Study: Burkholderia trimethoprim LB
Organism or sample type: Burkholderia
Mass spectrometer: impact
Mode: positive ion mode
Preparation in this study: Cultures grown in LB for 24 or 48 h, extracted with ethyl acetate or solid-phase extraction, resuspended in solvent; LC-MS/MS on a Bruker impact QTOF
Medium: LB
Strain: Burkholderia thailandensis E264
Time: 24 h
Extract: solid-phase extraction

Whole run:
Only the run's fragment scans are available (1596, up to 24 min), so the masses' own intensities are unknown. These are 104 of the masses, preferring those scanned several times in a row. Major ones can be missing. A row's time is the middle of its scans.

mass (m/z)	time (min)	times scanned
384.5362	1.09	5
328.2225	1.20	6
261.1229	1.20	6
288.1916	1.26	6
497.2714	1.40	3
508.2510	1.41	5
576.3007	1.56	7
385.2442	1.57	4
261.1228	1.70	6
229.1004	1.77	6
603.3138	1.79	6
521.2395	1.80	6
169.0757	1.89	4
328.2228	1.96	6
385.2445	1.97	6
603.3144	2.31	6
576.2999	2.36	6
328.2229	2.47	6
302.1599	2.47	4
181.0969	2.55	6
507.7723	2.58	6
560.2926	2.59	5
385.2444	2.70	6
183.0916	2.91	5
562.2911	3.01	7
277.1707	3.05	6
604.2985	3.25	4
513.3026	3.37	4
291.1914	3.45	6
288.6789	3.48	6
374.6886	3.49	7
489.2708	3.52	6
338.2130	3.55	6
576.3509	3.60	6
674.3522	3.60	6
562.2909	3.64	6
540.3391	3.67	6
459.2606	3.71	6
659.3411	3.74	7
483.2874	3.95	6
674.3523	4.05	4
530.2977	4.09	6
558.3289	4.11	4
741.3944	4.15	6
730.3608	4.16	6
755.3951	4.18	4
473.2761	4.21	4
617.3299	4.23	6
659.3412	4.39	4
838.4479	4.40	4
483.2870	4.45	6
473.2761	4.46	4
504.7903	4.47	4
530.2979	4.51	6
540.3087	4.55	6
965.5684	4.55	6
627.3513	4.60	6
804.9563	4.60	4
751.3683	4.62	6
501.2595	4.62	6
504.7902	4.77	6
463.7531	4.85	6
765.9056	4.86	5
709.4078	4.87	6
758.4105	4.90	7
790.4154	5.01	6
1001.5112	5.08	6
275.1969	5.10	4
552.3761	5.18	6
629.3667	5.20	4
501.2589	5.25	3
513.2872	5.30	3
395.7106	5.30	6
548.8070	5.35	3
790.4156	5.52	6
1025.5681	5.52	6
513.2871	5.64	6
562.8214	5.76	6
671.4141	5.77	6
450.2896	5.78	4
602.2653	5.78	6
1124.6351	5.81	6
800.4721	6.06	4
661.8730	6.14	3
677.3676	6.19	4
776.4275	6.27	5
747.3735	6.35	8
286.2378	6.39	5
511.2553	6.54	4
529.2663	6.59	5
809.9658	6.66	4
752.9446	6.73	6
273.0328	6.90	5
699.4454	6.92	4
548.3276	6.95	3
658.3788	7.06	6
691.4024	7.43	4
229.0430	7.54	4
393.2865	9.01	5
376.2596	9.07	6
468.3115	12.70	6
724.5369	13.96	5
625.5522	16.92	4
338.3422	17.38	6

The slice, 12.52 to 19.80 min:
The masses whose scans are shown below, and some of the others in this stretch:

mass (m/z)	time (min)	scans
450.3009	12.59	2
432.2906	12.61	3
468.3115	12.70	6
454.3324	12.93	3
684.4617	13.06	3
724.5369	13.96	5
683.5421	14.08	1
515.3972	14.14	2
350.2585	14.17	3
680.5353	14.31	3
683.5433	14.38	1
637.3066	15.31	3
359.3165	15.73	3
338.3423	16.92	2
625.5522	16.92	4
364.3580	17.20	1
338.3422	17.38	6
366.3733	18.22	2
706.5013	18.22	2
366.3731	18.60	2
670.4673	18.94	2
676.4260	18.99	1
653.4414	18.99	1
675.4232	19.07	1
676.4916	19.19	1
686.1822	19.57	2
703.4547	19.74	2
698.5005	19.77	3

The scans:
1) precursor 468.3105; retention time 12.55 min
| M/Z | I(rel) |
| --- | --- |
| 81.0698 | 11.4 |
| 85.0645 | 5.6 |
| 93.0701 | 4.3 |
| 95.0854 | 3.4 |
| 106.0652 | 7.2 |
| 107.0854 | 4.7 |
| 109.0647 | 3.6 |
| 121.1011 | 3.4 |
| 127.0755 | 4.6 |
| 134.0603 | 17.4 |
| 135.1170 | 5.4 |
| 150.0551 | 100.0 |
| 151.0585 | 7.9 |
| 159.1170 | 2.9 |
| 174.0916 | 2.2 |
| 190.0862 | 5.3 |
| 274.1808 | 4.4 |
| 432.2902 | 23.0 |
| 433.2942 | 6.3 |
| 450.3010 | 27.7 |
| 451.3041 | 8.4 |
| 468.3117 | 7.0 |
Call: Composition C29H42NO4+; not identified further. Likely class: Prenol lipids.
Peak assignments: m/z 468.3117 C29H42NO4+ precursor | m/z 450.3010 C29H40NO3+ | m/z 432.2902 C29H38NO2+ | m/z 274.1808 C17H24NO2+ | m/z 190.0862 C11H12NO2+ | m/z 150.0551 C8H8NO2+ | m/z 135.1170 C10H15+ | m/z 134.0603 C8H8NO+ | m/z 127.0755 C7H11O2+ | m/z 107.0854 C8H11+ | m/z 106.0652 C7H8N+ | m/z 93.0701 C7H9+ | m/z 85.0645 C5H9O+ | m/z 81.0698 C6H9+

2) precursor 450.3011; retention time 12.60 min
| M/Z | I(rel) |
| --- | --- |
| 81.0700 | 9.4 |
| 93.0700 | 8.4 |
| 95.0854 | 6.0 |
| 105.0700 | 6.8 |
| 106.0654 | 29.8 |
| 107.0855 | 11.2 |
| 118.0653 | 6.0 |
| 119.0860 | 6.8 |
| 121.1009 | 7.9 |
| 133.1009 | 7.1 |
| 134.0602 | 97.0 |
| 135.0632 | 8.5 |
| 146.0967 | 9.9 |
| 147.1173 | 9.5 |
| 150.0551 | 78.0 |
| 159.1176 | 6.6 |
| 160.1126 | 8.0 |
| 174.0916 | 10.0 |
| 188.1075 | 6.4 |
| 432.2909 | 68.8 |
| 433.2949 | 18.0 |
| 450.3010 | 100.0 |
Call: Ion formula probably C29H40NO3+.
Peak assignments: m/z 450.3010 C29H40NO3+ precursor | m/z 432.2909 C29H38NO2+ | m/z 188.1075 C12H14NO+ | m/z 174.0916 C11H12NO+ | m/z 160.1126 C11H14N+ | m/z 150.0551 C8H8NO2+ | m/z 147.1173 C11H15+ | m/z 146.0967 C10H12N+ | m/z 134.0602 C8H8NO+ | m/z 133.1009 C10H13+ | m/z 121.1009 C9H13+ | m/z 119.0860 C9H11+ | m/z 118.0653 C8H8N+ | m/z 107.0855 C8H11+ | m/z 106.0654 C7H8N+ | m/z 105.0700 C8H9+ | m/z 95.0854 C7H11+ | m/z 93.0700 C7H9+ | m/z 81.0700 C6H9+

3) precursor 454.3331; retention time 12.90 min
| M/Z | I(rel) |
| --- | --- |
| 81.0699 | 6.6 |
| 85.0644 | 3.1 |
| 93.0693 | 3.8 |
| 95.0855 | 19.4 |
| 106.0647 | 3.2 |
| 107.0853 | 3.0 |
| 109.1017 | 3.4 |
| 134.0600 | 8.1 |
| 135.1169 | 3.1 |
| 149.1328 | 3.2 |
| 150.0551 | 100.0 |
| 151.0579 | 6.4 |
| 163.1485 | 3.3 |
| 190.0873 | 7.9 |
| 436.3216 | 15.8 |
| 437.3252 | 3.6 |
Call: C29H44NO3+; most likely C29H43NO3 as [M+H]+. No structure assigned. Likely class: Prenol lipids.
Peak assignments: m/z 436.3216 C29H42NO2+ | m/z 150.0551 C8H8NO2+ | m/z 134.0600 C8H8NO+ | m/z 95.0855 C7H11+ | m/z 81.0699 C6H9+

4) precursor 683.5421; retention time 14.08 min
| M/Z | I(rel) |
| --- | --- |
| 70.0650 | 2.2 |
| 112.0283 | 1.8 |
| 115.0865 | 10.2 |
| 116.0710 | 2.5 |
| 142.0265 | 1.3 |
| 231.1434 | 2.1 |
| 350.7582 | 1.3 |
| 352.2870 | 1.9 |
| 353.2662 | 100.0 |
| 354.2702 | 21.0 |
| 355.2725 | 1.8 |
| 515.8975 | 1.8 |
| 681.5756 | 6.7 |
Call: Composition C38H76NaO8+; not identified further.

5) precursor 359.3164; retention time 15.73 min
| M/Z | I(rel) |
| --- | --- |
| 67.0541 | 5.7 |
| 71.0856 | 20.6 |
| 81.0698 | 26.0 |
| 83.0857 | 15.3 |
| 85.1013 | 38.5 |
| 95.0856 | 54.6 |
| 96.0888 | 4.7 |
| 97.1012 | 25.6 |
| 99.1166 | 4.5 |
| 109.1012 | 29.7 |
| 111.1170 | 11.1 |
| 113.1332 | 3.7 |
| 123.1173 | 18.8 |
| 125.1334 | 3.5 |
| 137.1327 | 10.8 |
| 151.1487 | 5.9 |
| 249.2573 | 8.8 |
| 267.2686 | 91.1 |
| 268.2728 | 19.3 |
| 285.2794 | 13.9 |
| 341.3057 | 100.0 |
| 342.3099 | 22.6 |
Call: C21H42O4, [M+H]+: MG 18:0 or an isomer (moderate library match). Branching and the place of the chain on the backbone are not determined. Class: monoacylglycerol.
Peak assignments: m/z 341.3057 C21H41O3+ | m/z 285.2794 C18H37O2+ | m/z 267.2686 C18H35O+ | m/z 249.2573 C18H33+ | m/z 151.1487 C11H19+ | m/z 137.1327 C10H17+ | m/z 123.1173 C9H15+ | m/z 111.1170 C8H15+ | m/z 109.1012 C8H13+ | m/z 99.1166 C7H15+ | m/z 97.1012 C7H13+ | m/z 95.0856 C7H11+ | m/z 85.1013 C6H13+ | m/z 83.0857 C6H11+ | m/z 81.0698 C6H9+ | m/z 71.0856 C5H11+ | m/z 67.0541 C5H7+

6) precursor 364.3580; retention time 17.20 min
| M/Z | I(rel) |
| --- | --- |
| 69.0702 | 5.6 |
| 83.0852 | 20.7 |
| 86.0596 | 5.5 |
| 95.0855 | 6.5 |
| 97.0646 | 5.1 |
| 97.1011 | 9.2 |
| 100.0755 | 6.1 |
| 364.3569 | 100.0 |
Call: C24H46NO+; most likely C24H45NO as [M+H]+. No structure assigned.
Peak assignments: m/z 364.3569 C24H46NO+ precursor | m/z 100.0755 C5H10NO+ | m/z 97.1011 C7H13+ | m/z 97.0646 C6H9O+ | m/z 95.0855 C7H11+ | m/z 86.0596 C4H8NO+ | m/z 83.0852 C6H11+ | m/z 69.0702 C5H9+

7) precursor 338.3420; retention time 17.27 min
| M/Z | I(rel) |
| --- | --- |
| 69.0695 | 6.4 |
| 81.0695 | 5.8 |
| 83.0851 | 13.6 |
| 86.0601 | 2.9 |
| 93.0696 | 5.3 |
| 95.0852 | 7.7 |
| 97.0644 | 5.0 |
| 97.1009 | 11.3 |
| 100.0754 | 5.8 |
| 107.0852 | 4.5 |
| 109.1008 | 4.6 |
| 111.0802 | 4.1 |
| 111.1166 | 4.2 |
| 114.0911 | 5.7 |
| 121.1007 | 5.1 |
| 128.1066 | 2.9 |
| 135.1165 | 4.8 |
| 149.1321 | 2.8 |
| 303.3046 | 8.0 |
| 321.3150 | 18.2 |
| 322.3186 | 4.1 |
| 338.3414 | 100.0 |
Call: Lipid FA 22:1 amide (C22H43NO, [M+H]+), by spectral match. Belongs to fatty acid amide.
Peak assignments: m/z 338.3414 C22H44NO+ precursor | m/z 321.3150 C22H41O+ | m/z 303.3046 C22H39+ | m/z 149.1321 C11H17+ | m/z 135.1165 C10H15+ | m/z 128.1066 C7H14NO+ | m/z 121.1007 C9H13+ | m/z 114.0911 C6H12NO+ | m/z 111.1166 C8H15+ | m/z 111.0802 C7H11O+ | m/z 109.1008 C8H13+ | m/z 107.0852 C8H11+ | m/z 100.0754 C5H10NO+ | m/z 97.1009 C7H13+ | m/z 97.0644 C6H9O+ | m/z 95.0852 C7H11+ | m/z 93.0696 C7H9+ | m/z 86.0601 C4H8NO+ | m/z 83.0851 C6H11+ | m/z 81.0695 C6H9+

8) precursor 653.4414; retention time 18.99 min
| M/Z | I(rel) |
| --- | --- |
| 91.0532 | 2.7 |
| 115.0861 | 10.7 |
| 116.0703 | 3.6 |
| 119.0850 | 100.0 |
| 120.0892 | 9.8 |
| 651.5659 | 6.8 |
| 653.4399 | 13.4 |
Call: Ion formula probably C40H61O7+. Another ion of the same compound would help confirm this.
Peak assignments: m/z 653.4399 C40H61O7+ precursor | m/z 119.0850 C9H11+

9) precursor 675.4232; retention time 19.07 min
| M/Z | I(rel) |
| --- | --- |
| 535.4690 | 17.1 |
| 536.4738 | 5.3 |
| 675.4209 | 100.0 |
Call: Ion formula probably C40H60NaO7+. Another ion of the same compound would help confirm this.

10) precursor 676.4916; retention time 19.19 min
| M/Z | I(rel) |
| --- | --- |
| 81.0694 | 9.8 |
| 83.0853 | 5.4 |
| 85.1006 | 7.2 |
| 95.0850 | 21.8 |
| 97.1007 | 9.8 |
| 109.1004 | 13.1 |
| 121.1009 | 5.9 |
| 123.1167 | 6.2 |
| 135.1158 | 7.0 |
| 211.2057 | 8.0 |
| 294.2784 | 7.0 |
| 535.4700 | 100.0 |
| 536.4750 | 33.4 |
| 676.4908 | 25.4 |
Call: Level 3: PE 31:1 | C36H70NO8P | [M+H]+.
Peak assignments: m/z 676.4908 C36H71NO8P+ precursor | m/z 535.4700 C34H63O4+ | m/z 294.2784 C19H36NO+ | m/z 211.2057 C14H27O+ | m/z 135.1158 C10H15+ | m/z 123.1167 C9H15+ | m/z 121.1009 C9H13+ | m/z 109.1004 C8H13+ | m/z 97.1007 C7H13+ | m/z 95.0850 C7H11+ | m/z 85.1006 C6H13+ | m/z 83.0853 C6H11+ | m/z 81.0694 C6H9+

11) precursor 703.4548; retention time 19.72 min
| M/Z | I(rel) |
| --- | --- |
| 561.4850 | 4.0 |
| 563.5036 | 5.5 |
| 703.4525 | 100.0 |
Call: Ion formula probably C42H64NaO7+. Another ion of the same compound would help confirm this.

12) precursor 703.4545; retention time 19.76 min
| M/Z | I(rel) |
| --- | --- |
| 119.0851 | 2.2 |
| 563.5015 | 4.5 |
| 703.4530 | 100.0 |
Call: Ion formula probably C42H64NaO7+. Another ion of the same compound would help confirm this.

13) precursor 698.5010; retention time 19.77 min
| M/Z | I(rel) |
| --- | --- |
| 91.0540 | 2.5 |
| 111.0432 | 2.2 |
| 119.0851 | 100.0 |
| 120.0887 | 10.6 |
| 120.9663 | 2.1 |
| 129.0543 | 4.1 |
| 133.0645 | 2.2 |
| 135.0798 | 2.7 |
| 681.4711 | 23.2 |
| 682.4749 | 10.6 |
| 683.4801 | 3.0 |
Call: C42H68NO7+; most likely C42H64O7 as [M+NH4]+. No structure assigned.
Ranked candidates for C42H64O7 [M+NH4]+: 0.33 CCCCCCCCCCCCCCCCCC(=O)OCC(O)C1OC(c2ccc(C)c(C)c2)OC2COC(c3ccc(C)c(C)c3)OC21 | 0.67 none of these
Peak assignments: m/z 681.4711 C42H65O7+ | m/z 129.0543 C6H9O3+ | m/z 119.0851 C9H11+

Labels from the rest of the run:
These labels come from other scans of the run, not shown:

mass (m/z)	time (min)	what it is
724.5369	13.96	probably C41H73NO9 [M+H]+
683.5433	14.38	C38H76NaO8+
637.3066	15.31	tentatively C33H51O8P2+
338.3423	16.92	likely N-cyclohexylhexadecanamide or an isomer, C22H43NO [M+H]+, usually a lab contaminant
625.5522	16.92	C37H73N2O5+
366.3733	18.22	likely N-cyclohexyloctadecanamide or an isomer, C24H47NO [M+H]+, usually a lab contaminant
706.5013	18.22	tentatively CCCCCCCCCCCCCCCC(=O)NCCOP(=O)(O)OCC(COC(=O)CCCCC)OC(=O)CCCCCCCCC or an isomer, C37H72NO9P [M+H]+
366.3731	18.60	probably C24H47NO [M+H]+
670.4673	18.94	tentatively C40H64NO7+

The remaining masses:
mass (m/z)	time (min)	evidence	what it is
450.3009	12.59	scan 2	tentatively C29H40NO3+
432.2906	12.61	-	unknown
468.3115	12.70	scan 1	C29H42NO4+
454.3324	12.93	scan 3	probably C29H43NO3 [M+H]+
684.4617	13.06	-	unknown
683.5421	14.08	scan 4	C38H76NaO8+
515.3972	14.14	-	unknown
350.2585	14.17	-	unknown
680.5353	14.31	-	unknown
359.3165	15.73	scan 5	tentatively MG 18:0 or an isomer, C21H42O4 [M+H]+
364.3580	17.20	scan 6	probably C24H45NO [M+H]+
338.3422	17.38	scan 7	putatively FA 22:1 amide, C22H43NO [M+H]+, usually a lab contaminant
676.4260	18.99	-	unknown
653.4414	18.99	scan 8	tentatively C40H61O7+
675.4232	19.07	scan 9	tentatively C40H60NaO7+
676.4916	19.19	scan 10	PE 31:1, C36H70NO8P [M+H]+
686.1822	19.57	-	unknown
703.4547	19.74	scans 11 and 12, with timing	probably [M+Na]+ of the molecule that gives 698.5005 (C42H64O7)
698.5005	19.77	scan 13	probably C42H64O7 [M+NH4]+

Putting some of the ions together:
- At 19.77 min, 2 masses probably come from one molecule, C42H64O7: 698.5005 [M+NH4]+ and 703.4547 [M+Na]+.